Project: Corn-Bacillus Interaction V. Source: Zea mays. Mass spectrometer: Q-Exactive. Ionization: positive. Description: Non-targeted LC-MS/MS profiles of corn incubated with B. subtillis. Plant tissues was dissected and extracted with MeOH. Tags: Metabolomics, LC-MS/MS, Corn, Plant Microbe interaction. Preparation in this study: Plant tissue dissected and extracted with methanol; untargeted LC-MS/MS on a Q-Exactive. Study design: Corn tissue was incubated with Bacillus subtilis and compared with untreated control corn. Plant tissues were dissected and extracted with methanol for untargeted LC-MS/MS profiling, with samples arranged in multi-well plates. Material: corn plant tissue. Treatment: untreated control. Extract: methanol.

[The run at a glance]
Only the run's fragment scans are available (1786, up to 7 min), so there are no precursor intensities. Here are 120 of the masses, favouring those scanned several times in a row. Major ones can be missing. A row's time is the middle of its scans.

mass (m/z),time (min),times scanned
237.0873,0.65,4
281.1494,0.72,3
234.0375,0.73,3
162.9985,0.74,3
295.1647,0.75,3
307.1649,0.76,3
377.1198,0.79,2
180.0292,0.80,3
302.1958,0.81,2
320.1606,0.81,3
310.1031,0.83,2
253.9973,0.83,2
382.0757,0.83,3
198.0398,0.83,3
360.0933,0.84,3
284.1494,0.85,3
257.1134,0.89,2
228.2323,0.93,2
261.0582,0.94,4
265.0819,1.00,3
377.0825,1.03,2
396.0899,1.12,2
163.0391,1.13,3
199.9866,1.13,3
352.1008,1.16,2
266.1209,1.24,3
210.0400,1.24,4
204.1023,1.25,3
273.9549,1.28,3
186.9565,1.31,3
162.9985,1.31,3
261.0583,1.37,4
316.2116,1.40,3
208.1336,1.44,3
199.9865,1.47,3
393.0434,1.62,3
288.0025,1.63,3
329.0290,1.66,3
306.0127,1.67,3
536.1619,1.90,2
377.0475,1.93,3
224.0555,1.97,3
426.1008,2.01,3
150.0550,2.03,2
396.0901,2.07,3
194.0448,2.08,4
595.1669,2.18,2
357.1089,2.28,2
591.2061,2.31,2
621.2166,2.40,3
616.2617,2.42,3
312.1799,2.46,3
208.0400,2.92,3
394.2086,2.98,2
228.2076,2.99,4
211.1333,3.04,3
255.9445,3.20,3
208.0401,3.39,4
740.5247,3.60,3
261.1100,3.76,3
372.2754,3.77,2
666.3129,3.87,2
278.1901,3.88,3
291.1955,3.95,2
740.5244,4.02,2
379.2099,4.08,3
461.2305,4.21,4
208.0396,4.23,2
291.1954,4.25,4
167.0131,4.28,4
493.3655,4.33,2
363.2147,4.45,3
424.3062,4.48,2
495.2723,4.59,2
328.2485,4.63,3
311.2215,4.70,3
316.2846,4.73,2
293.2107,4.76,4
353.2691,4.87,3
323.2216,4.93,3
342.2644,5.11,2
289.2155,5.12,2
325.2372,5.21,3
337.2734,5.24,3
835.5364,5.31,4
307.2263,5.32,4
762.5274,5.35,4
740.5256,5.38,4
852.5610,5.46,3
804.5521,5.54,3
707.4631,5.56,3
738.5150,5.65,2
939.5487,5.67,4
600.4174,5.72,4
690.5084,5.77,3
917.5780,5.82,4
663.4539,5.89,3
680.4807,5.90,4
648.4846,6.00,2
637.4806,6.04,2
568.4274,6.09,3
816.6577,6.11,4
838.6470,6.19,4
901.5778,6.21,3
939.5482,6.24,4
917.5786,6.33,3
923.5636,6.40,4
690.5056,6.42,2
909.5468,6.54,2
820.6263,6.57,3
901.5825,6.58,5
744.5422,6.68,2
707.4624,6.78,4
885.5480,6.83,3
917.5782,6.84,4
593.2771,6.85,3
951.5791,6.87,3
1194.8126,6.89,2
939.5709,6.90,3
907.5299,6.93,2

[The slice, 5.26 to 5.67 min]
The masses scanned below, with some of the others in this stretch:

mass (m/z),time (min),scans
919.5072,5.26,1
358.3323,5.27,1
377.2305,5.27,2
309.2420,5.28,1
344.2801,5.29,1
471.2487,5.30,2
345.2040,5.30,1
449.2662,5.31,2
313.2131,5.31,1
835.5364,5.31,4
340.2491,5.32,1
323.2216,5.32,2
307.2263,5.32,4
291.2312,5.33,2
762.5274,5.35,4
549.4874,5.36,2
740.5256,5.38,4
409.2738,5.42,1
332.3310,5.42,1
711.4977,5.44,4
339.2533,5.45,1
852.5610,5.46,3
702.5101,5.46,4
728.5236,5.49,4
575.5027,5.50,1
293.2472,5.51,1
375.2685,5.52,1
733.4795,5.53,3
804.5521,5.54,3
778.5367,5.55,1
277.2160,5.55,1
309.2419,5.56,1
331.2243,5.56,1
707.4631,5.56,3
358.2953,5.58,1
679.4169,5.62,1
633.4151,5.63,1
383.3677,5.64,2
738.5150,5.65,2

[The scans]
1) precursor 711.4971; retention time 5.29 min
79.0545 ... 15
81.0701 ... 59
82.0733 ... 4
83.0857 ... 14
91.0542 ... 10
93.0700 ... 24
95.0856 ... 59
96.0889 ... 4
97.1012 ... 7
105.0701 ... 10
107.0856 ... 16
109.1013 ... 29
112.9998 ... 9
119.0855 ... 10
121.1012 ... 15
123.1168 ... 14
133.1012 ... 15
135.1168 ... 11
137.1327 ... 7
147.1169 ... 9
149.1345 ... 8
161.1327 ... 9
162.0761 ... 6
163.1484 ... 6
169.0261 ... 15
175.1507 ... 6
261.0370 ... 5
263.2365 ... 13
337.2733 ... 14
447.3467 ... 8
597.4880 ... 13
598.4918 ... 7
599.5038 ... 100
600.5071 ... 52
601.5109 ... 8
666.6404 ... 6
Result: Tentatively CCCCCC=CCC=CCCCCCCCC(=O)OCC(COP(=O)(O)OC)OC(=O)CCCCCCCC=CCC=CCCCCC or a related isomer (C40H71O8P, [M+H]+).
Fragment ions:
79.0545: C6H7+
81.0701: C6H9+
83.0857: C6H11+
91.0542: C7H7+
93.0700: C7H9+
95.0856: C7H11+
97.1012: C7H13+
105.0701: C8H9+
107.0856: C8H11+
109.1013: C8H13+
112.9998: CH6O4P+
119.0855: C9H11+
121.1012: C9H13+
123.1168: C9H15+
133.1012: C10H13+
135.1168: C10H15+
137.1327: C10H17+
147.1169: C11H15+
161.1327: C12H17+
163.1484: C12H19+
169.0261: C4H10O5P+
263.2365: C18H31O+
337.2733: C21H37O3+
447.3467: C28H47O4+
599.5038: C39H67O4+

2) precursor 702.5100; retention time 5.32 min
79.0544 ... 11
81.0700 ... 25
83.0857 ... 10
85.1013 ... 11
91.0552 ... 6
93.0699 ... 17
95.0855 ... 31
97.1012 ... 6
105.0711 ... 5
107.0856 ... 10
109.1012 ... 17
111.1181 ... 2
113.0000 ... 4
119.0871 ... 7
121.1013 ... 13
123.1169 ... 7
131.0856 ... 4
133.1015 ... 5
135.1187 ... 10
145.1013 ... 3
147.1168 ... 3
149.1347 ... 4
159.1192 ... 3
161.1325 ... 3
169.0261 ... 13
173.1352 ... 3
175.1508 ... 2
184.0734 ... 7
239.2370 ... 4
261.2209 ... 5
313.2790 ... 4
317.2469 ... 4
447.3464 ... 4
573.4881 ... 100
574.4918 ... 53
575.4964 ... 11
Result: Tentative composition C38H73NO8P+.
Fragment ions:
79.0544: C6H7+
81.0700: C6H9+
83.0857: C6H11+
85.1013: C6H13+
91.0552: C7H7+
93.0699: C7H9+
95.0855: C7H11+
97.1012: C7H13+
107.0856: C8H11+
109.1012: C8H13+
113.0000: CH6O4P+
121.1013: C9H13+
123.1169: C9H15+
133.1015: C10H13+
169.0261: C4H10O5P+
184.0734: C5H15NO4P+
239.2370: C16H31O+
261.2209: C18H29O+
573.4881: C37H65O4+
Structure candidates for C38H69O8P [M+NH4]+, most likely first:
CCC=CCC=CCC=CCCCCCCCC(=O)OC(COC(=O)CCCCCCCCCCCCCCC)COP(=O)(O)OC: 0.13
something else: 0.87

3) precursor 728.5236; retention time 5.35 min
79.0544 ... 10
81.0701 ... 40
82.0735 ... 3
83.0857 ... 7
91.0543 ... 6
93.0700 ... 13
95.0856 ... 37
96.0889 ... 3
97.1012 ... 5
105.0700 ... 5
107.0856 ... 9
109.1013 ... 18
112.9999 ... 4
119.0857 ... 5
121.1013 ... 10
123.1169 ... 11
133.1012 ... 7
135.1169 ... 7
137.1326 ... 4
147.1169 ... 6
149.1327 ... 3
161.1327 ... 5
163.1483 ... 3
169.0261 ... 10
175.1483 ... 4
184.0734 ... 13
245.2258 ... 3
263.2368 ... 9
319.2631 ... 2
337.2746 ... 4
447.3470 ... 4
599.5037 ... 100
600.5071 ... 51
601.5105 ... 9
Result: Tentative composition C40H75NO8P+.
Fragment ions:
79.0544: C6H7+
81.0701: C6H9+
83.0857: C6H11+
91.0543: C7H7+
93.0700: C7H9+
95.0856: C7H11+
97.1012: C7H13+
105.0700: C8H9+
107.0856: C8H11+
109.1013: C8H13+
112.9999: CH6O4P+
119.0857: C9H11+
121.1013: C9H13+
123.1169: C9H15+
133.1012: C10H13+
135.1169: C10H15+
137.1326: C10H17+
147.1169: C11H15+
161.1327: C12H17+
169.0261: C4H10O5P+
184.0734: C5H15NO4P+
263.2368: C18H31O+
337.2746: C21H37O3+
447.3470: C28H47O4+
599.5037: C39H67O4+

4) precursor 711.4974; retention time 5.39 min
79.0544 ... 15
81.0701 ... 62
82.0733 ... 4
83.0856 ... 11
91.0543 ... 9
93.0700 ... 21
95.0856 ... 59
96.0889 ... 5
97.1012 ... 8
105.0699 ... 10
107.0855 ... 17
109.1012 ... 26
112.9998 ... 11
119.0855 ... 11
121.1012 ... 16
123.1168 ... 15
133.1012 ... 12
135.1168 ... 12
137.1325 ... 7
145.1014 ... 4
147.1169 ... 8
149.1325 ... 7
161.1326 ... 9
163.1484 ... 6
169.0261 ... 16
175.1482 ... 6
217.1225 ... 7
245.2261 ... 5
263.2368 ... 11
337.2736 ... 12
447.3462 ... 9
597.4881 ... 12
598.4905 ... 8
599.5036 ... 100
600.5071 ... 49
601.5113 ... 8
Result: Tentatively CCCCCC=CCC=CCCCCCCCC(=O)OCC(COP(=O)(O)OC)OC(=O)CCCCCCCC=CCC=CCCCCC or a related isomer (C40H71O8P, [M+H]+).
Fragment ions:
79.0544: C6H7+
81.0701: C6H9+
83.0856: C6H11+
91.0543: C7H7+
93.0700: C7H9+
95.0856: C7H11+
97.1012: C7H13+
105.0699: C8H9+
107.0855: C8H11+
109.1012: C8H13+
112.9998: CH6O4P+
119.0855: C9H11+
121.1012: C9H13+
123.1168: C9H15+
133.1012: C10H13+
135.1168: C10H15+
137.1325: C10H17+
147.1169: C11H15+
149.1325: C11H17+
161.1326: C12H17+
163.1484: C12H19+
169.0261: C4H10O5P+
175.1482: C13H19+
217.1225: C14H17O2+
245.2261: C18H29+
263.2368: C18H31O+
337.2736: C21H37O3+
447.3462: C28H47O4+
599.5036: C39H67O4+

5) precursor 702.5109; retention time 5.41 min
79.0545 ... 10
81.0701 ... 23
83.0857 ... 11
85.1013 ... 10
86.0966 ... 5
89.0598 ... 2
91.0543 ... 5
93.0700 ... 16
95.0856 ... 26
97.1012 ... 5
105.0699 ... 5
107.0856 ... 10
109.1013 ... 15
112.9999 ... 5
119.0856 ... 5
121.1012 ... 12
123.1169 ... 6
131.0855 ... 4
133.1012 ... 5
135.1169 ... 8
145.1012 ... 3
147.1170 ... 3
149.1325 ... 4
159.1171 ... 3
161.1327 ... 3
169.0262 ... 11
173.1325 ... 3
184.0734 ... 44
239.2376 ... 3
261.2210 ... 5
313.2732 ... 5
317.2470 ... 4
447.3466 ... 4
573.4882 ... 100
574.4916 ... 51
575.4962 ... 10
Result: Tentative composition C38H73NO8P+. A better scan would help confirm this.
Fragment ions:
79.0545: C6H7+
81.0701: C6H9+
83.0857: C6H11+
85.1013: C6H13+
86.0966: C5H12N+
91.0543: C7H7+
93.0700: C7H9+
95.0856: C7H11+
97.1012: C7H13+
105.0699: C8H9+
107.0856: C8H11+
109.1013: C8H13+
112.9999: CH6O4P+
119.0856: C9H11+
121.1012: C9H13+
123.1169: C9H15+
131.0855: C10H11+
133.1012: C10H13+
135.1169: C10H15+
149.1325: C11H17+
169.0262: C4H10O5P+
184.0734: C5H15NO4P+
261.2210: C18H29O+
313.2732: C19H37O3+
573.4882: C37H65O4+

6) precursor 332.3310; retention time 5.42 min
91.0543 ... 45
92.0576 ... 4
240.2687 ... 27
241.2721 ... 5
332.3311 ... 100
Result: [M]+ of C23H42N: Benzyl-dimethyl-tetradecylammonium, CCCCCCCCCCCCCC[N+](C)(C)Cc1ccccc1, or an isomer much like it.
Fragment ions:
91.0543: C7H7+
240.2687: C16H34N+
332.3311: C23H42N+ precursor

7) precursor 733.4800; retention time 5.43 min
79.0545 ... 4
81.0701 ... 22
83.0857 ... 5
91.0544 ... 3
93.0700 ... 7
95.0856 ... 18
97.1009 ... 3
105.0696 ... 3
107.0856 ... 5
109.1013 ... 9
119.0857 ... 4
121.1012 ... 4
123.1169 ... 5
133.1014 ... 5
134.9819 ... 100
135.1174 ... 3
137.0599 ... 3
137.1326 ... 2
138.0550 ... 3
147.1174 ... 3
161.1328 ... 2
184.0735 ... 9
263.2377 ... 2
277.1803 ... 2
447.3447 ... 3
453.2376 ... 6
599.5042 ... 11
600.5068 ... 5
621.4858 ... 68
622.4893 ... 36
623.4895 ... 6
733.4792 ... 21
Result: Tentatively CCCCCC=CCC=CCCCCCCCC(=O)OCC(COP(=O)(O)OC)OC(=O)CCCCCCCC=CCC=CCCCCC or a related isomer (C40H71O8P, [M+Na]+).
Fragment ions:
79.0545: C6H7+
81.0701: C6H9+
83.0857: C6H11+
93.0700: C7H9+
95.0856: C7H11+
107.0856: C8H11+
109.1013: C8H13+
119.0857: C9H11+
121.1012: C9H13+
123.1169: C9H15+
133.1014: C10H13+
134.9819: CH5NaO4P+
733.4792: C40H71NaO8P+ precursor

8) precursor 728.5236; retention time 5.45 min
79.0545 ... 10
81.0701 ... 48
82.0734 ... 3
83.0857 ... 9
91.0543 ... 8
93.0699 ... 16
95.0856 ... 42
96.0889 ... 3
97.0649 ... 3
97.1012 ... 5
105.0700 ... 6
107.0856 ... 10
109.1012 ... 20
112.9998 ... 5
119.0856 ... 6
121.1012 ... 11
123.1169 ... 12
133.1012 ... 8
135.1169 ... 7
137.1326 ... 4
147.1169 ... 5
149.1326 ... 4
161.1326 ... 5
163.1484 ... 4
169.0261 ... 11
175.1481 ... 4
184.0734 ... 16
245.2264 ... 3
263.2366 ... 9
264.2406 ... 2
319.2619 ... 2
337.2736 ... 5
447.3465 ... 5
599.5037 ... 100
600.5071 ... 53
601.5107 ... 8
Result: Tentative composition C40H75NO8P+.
Fragment ions:
79.0545: C6H7+
81.0701: C6H9+
83.0857: C6H11+
91.0543: C7H7+
93.0699: C7H9+
95.0856: C7H11+
97.1012: C7H13+
105.0700: C8H9+
107.0856: C8H11+
109.1012: C8H13+
112.9998: CH6O4P+
119.0856: C9H11+
121.1012: C9H13+
123.1169: C9H15+
133.1012: C10H13+
135.1169: C10H15+
137.1326: C10H17+
147.1169: C11H15+
149.1326: C11H17+
161.1326: C12H17+
169.0261: C4H10O5P+
184.0734: C5H15NO4P+
263.2366: C18H31O+
337.2736: C21H37O3+
447.3465: C28H47O4+
599.5037: C39H67O4+

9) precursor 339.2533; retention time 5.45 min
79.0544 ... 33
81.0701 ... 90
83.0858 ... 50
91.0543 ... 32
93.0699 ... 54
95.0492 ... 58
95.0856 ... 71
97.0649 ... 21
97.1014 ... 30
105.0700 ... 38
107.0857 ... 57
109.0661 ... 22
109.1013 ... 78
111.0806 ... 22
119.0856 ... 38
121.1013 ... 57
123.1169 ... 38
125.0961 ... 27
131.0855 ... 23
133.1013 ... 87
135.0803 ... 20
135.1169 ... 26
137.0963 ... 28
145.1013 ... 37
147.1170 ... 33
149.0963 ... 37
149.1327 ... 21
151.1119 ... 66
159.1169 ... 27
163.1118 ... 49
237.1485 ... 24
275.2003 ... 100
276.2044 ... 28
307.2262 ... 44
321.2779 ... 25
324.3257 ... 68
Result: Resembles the [M+H-H2O]+ spectrum of FA 18:2;O3 (m/z 311.2217); the precursor differs by +C2H4. (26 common, 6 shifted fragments) Ion formula C20H35O4+. Treat the relationship as a lead only.
Fragment ions:
79.0544: C6H7+
81.0701: C6H9+
83.0858: C6H11+
91.0543: C7H7+
93.0699: C7H9+
95.0492: C6H7O+
95.0856: C7H11+
97.0649: C6H9O+
97.1014: C7H13+
105.0700: C8H9+
107.0857: C8H11+
109.1013: C8H13+
111.0806: C7H11O+
119.0856: C9H11+
121.1013: C9H13+
123.1169: C9H15+
125.0961: C8H13O+
131.0855: C10H11+
133.1013: C10H13+
135.0803: C9H11O+
135.1169: C10H15+
137.0963: C9H13O+
145.1013: C11H13+
147.1170: C11H15+
149.0963: C10H13O+
149.1327: C11H17+
151.1119: C10H15O+
159.1169: C12H15+
163.1118: C11H15O+
275.2003: C18H27O2+

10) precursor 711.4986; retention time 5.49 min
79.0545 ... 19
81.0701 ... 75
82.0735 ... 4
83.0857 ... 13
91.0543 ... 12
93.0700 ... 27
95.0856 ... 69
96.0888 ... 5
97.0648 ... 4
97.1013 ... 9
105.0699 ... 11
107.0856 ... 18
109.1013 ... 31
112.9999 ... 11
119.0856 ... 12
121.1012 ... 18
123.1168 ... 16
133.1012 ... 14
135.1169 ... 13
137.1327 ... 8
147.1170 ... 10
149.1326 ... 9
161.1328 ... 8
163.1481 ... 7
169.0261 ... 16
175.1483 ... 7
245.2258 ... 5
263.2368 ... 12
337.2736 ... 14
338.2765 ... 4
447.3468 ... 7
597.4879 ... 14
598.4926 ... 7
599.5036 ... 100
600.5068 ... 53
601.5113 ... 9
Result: Tentatively CCCCCC=CCC=CCCCCCCCC(=O)OCC(COP(=O)(O)OC)OC(=O)CCCCCCCC=CCC=CCCCCC or a related isomer (C40H71O8P, [M+H]+).
Fragment ions:
79.0545: C6H7+
81.0701: C6H9+
83.0857: C6H11+
91.0543: C7H7+
93.0700: C7H9+
95.0856: C7H11+
97.0648: C6H9O+
97.1013: C7H13+
105.0699: C8H9+
107.0856: C8H11+
109.1013: C8H13+
112.9999: CH6O4P+
119.0856: C9H11+
121.1012: C9H13+
123.1168: C9H15+
133.1012: C10H13+
135.1169: C10H15+
137.1327: C10H17+
147.1170: C11H15+
149.1326: C11H17+
161.1328: C12H17+
163.1481: C12H19+
169.0261: C4H10O5P+
175.1483: C13H19+
245.2258: C18H29+
263.2368: C18H31O+
337.2736: C21H37O3+
447.3468: C28H47O4+
599.5036: C39H67O4+

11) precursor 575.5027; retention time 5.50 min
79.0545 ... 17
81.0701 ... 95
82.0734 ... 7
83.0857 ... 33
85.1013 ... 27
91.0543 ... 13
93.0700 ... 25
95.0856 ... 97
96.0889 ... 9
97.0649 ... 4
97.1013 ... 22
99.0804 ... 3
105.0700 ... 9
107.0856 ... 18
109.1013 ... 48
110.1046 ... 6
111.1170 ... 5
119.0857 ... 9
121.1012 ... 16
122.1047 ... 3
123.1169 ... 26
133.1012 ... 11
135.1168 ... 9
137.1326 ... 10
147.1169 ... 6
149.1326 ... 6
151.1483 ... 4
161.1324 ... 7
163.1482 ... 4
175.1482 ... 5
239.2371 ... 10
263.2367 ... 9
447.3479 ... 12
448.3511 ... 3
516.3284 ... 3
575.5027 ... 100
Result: Tentative composition C37H67O4+. The call may need more than this one scan.
Fragment ions:
79.0545: C6H7+
81.0701: C6H9+
83.0857: C6H11+
85.1013: C6H13+
91.0543: C7H7+
93.0700: C7H9+
95.0856: C7H11+
97.0649: C6H9O+
97.1013: C7H13+
105.0700: C8H9+
107.0856: C8H11+
109.1013: C8H13+
111.1170: C8H15+
119.0857: C9H11+
121.1012: C9H13+
123.1169: C9H15+
133.1012: C10H13+
135.1168: C10H15+
137.1326: C10H17+
147.1169: C11H15+
149.1326: C11H17+
151.1483: C11H19+
161.1324: C12H17+
163.1482: C12H19+
175.1482: C13H19+
239.2371: C16H31O+
263.2367: C18H31O+
447.3479: C28H47O4+
575.5027: C37H67O4+ precursor

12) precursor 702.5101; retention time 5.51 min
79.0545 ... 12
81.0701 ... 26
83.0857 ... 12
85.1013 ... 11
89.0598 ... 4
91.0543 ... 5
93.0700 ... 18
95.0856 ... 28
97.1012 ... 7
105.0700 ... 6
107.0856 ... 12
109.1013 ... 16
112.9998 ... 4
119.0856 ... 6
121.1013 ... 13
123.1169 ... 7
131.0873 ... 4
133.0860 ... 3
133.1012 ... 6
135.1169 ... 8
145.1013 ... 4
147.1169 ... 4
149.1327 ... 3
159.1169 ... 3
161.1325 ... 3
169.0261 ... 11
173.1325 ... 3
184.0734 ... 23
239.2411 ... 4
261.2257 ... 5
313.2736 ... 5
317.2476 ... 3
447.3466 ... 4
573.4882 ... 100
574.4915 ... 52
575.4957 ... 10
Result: Tentative composition C38H73NO8P+.
Fragment ions:
79.0545: C6H7+
81.0701: C6H9+
83.0857: C6H11+
85.1013: C6H13+
91.0543: C7H7+
93.0700: C7H9+
95.0856: C7H11+
97.1012: C7H13+
105.0700: C8H9+
107.0856: C8H11+
109.1013: C8H13+
112.9998: CH6O4P+
119.0856: C9H11+
121.1013: C9H13+
123.1169: C9H15+
133.1012: C10H13+
135.1169: C10H15+
169.0261: C4H10O5P+
184.0734: C5H15NO4P+
313.2736: C19H37O3+
447.3466: C28H47O4+
573.4882: C37H65O4+

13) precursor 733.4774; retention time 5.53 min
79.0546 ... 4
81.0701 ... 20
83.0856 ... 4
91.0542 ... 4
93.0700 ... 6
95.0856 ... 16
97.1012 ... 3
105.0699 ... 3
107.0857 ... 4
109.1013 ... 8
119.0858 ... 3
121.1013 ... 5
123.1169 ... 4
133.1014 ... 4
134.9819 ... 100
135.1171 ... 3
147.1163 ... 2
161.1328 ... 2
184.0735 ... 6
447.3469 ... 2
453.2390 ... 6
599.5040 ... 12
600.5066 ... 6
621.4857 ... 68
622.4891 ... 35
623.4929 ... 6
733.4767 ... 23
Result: Tentatively CCCCCC=CCC=CCCCCCCCC(=O)OCC(COP(=O)(O)OC)OC(=O)CCCCCCCC=CCC=CCCCCC or a related isomer (C40H71O8P, [M+Na]+). A better scan would help confirm this.
Fragment ions:
81.0701: C6H9+
83.0856: C6H11+
93.0700: C7H9+
95.0856: C7H11+
107.0857: C8H11+
109.1013: C8H13+
121.1013: C9H13+
123.1169: C9H15+
134.9819: CH5NaO4P+
733.4767: C40H71NaO8P+ precursor

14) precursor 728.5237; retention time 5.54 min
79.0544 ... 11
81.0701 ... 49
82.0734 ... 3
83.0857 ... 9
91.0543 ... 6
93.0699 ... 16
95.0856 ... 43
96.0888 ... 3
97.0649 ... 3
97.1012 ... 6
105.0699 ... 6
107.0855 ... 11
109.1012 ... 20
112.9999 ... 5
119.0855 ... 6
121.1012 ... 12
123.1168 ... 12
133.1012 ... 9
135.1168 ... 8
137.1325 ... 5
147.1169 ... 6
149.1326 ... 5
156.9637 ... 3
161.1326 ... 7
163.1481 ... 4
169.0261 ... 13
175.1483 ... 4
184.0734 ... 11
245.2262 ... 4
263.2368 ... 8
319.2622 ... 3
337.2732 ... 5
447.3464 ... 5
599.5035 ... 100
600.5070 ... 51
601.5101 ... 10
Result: Tentative composition C40H75NO8P+. A better scan would help confirm this.
Fragment ions:
79.0544: C6H7+
81.0701: C6H9+
83.0857: C6H11+
91.0543: C7H7+
93.0699: C7H9+
95.0856: C7H11+
97.1012: C7H13+
105.0699: C8H9+
107.0855: C8H11+
109.1012: C8H13+
112.9999: CH6O4P+
119.0855: C9H11+
121.1012: C9H13+
123.1168: C9H15+
133.1012: C10H13+
135.1168: C10H15+
137.1325: C10H17+
147.1169: C11H15+
149.1326: C11H17+
161.1326: C12H17+
163.1481: C12H19+
169.0261: C4H10O5P+
175.1483: C13H19+
184.0734: C5H15NO4P+
263.2368: C18H31O+
337.2732: C21H37O3+
447.3464: C28H47O4+
599.5035: C39H67O4+
Structure candidates for C40H71O8P [M+NH4]+, most likely first:
CCCCCC=CCC=CCCCCCCCC(=O)OCC(COP(=O)(O)OC)OC(=O)CCCCCCCC=CCC=CCCCCC: 0.08
something else: 0.92

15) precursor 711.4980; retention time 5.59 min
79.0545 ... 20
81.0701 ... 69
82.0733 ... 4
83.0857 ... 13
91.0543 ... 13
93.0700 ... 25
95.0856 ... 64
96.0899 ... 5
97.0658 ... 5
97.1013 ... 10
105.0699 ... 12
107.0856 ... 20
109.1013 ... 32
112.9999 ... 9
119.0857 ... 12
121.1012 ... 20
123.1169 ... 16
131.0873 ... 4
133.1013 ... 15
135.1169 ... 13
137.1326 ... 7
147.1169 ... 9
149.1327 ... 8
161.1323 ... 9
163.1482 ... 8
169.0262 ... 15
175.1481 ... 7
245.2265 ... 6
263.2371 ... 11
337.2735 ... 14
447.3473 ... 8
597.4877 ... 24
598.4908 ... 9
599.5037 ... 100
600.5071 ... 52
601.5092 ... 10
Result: Tentatively CCCCCC=CCC=CCCCCCCCC(=O)OCC(COP(=O)(O)OC)OC(=O)CCCCCCCC=CCC=CCCCCC or a related isomer (C40H71O8P, [M+H]+).
Fragment ions:
79.0545: C6H7+
81.0701: C6H9+
83.0857: C6H11+
91.0543: C7H7+
93.0700: C7H9+
95.0856: C7H11+
97.0658: C6H9O+
97.1013: C7H13+
105.0699: C8H9+
107.0856: C8H11+
109.1013: C8H13+
112.9999: CH6O4P+
119.0857: C9H11+
121.1012: C9H13+
123.1169: C9H15+
133.1013: C10H13+
135.1169: C10H15+
137.1326: C10H17+
147.1169: C11H15+
149.1327: C11H17+
161.1323: C12H17+
163.1482: C12H19+
169.0262: C4H10O5P+
175.1481: C13H19+
245.2265: C18H29+
263.2371: C18H31O+
337.2735: C21H37O3+
447.3473: C28H47O4+
599.5037: C39H67O4+

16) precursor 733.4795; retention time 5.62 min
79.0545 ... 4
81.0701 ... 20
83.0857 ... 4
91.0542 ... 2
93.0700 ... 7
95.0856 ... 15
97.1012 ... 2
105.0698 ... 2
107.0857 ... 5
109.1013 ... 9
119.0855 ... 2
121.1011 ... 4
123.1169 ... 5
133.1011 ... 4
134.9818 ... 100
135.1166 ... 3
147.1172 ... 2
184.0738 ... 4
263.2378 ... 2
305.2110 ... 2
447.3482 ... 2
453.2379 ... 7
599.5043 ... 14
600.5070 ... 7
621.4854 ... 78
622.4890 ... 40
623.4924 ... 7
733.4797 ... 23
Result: Tentatively CCCCCC=CCC=CCCCCCCCC(=O)OCC(COP(=O)(O)OC)OC(=O)CCCCCCCC=CCC=CCCCCC or a related isomer (C40H71O8P, [M+Na]+). A better scan would help confirm this.
Fragment ions:
81.0701: C6H9+
83.0857: C6H11+
93.0700: C7H9+
95.0856: C7H11+
107.0857: C8H11+
109.1013: C8H13+
123.1169: C9H15+
134.9818: CH5NaO4P+
733.4797: C40H71NaO8P+ precursor

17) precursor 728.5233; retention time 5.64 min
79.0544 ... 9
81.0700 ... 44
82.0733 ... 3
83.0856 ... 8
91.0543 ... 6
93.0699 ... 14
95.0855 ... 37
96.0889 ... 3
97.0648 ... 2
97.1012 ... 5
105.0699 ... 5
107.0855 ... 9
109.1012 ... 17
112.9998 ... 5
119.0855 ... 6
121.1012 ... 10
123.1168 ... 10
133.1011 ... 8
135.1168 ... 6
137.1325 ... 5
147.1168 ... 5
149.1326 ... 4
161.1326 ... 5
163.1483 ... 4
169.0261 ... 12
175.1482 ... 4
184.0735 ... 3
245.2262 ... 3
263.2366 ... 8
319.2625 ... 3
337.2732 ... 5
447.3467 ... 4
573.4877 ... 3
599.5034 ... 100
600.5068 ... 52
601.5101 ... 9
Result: Likely CCCCCC=CCC=CCCCCCCCC(=O)OCC(COP(=O)(O)OC)OC(=O)CCCCCCCC=CCC=CCCCCC or a close isomer (C40H71O8P, [M+NH4]+).
Fragment ions:
79.0544: C6H7+
81.0700: C6H9+
83.0856: C6H11+
91.0543: C7H7+
93.0699: C7H9+
95.0855: C7H11+
97.1012: C7H13+
105.0699: C8H9+
107.0855: C8H11+
109.1012: C8H13+
112.9998: CH6O4P+
119.0855: C9H11+
121.1012: C9H13+
123.1168: C9H15+
133.1011: C10H13+
135.1168: C10H15+
137.1325: C10H17+
147.1168: C11H15+
161.1326: C12H17+
169.0261: C4H10O5P+
263.2366: C18H31O+
337.2732: C21H37O3+
447.3467: C28H47O4+
599.5034: C39H67O4+

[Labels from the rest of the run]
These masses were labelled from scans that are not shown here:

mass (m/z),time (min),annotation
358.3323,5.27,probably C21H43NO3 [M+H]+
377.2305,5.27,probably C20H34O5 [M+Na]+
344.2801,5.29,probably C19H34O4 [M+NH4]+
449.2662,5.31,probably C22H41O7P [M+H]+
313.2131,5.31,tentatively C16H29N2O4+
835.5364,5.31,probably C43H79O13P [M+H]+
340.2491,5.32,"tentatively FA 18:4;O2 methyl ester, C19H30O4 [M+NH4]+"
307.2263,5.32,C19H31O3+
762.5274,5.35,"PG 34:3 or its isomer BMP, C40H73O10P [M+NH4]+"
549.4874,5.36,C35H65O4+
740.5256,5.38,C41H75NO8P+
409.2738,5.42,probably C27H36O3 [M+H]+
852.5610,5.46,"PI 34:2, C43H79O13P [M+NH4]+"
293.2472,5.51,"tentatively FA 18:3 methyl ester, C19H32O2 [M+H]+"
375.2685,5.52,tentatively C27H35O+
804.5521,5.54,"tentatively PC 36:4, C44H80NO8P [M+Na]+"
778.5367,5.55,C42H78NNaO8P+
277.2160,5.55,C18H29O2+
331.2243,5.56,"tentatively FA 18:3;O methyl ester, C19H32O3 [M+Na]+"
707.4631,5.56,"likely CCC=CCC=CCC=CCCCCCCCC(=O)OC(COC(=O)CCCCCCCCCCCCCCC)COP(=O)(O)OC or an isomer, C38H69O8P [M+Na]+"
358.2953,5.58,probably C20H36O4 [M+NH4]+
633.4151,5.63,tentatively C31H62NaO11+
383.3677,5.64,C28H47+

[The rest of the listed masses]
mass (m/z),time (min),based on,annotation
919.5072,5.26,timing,probably [2M+Na]+ of the molecule that gives 449.2662 (C22H41O7P)
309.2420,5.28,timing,probably [M+H-H2O]+ of the molecule that gives 344.2801 (C19H34O4)
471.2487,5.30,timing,probably [M+Na]+ of the molecule that gives 449.2662 (C22H41O7P)
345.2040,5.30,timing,probably [M+Na]+ of the molecule that gives 340.2491 (tentatively FA 18:4;O2 methyl ester)
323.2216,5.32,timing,probably [M+H]+ of the molecule that gives 340.2491 (tentatively FA 18:4;O2 methyl ester)
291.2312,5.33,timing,probably [M+H-2H2O]+ of the molecule that gives 344.2801 (C19H34O4)
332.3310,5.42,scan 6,"Benzyl-dimethyl-tetradecylammonium or an isomer, C23H42N [M]+, usually a lab contaminant"
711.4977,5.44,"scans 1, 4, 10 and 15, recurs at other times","tentatively CCCCCC=CCC=CCCCCCCCC(=O)OCC(COP(=O)(O)OC)OC(=O)CCCCCCCC=CCC=CCCCCC or an isomer, C40H71O8P [M+H]+ (perhaps background, or a peak's tail)"
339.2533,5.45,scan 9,C20H35O4+
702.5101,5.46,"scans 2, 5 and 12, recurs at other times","tentatively C38H73NO8P+ (perhaps background, or a peak's tail)"
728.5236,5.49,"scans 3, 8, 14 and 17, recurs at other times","likely CCCCCC=CCC=CCCCCCCCC(=O)OCC(COP(=O)(O)OC)OC(=O)CCCCCCCC=CCC=CCCCCC or an isomer, C40H71O8P [M+NH4]+ (perhaps background, or a peak's tail)"
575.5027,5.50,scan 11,tentatively C37H67O4+
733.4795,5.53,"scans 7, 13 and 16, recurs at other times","tentatively CCCCCC=CCC=CCCCCCCCC(=O)OCC(COP(=O)(O)OC)OC(=O)CCCCCCCC=CCC=CCCCCC or an isomer, C40H71O8P [M+Na]+ (perhaps background, or a peak's tail)"
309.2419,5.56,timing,probably [M+H]+ of the molecule that gives 331.2243 (tentatively FA 18:3;O methyl ester)
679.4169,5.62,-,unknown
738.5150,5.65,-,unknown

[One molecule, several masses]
- At 5.29 min, 3 masses probably come from one molecule, C19H34O4: 344.2801 [M+NH4]+, 309.2420 [M+H-H2O]+ and 291.2312 [M+H-2H2O]+.
- At 5.31 min, 3 masses probably come from one molecule, C22H41O7P: 449.2662 [M+H]+, 471.2487 [M+Na]+ and 919.5072 [2M+Na]+.
- At 5.32 min, 3 masses probably come from one molecule, tentatively FA 18:4;O2 methyl ester (C19H30O4): 340.2491 [M+NH4]+, 323.2216 [M+H]+ and 345.2040 [M+Na]+.
- At 5.56 min, 2 masses probably come from one molecule, tentatively FA 18:3;O methyl ester (C19H32O3): 331.2243 [M+Na]+ and 309.2419 [M+H]+.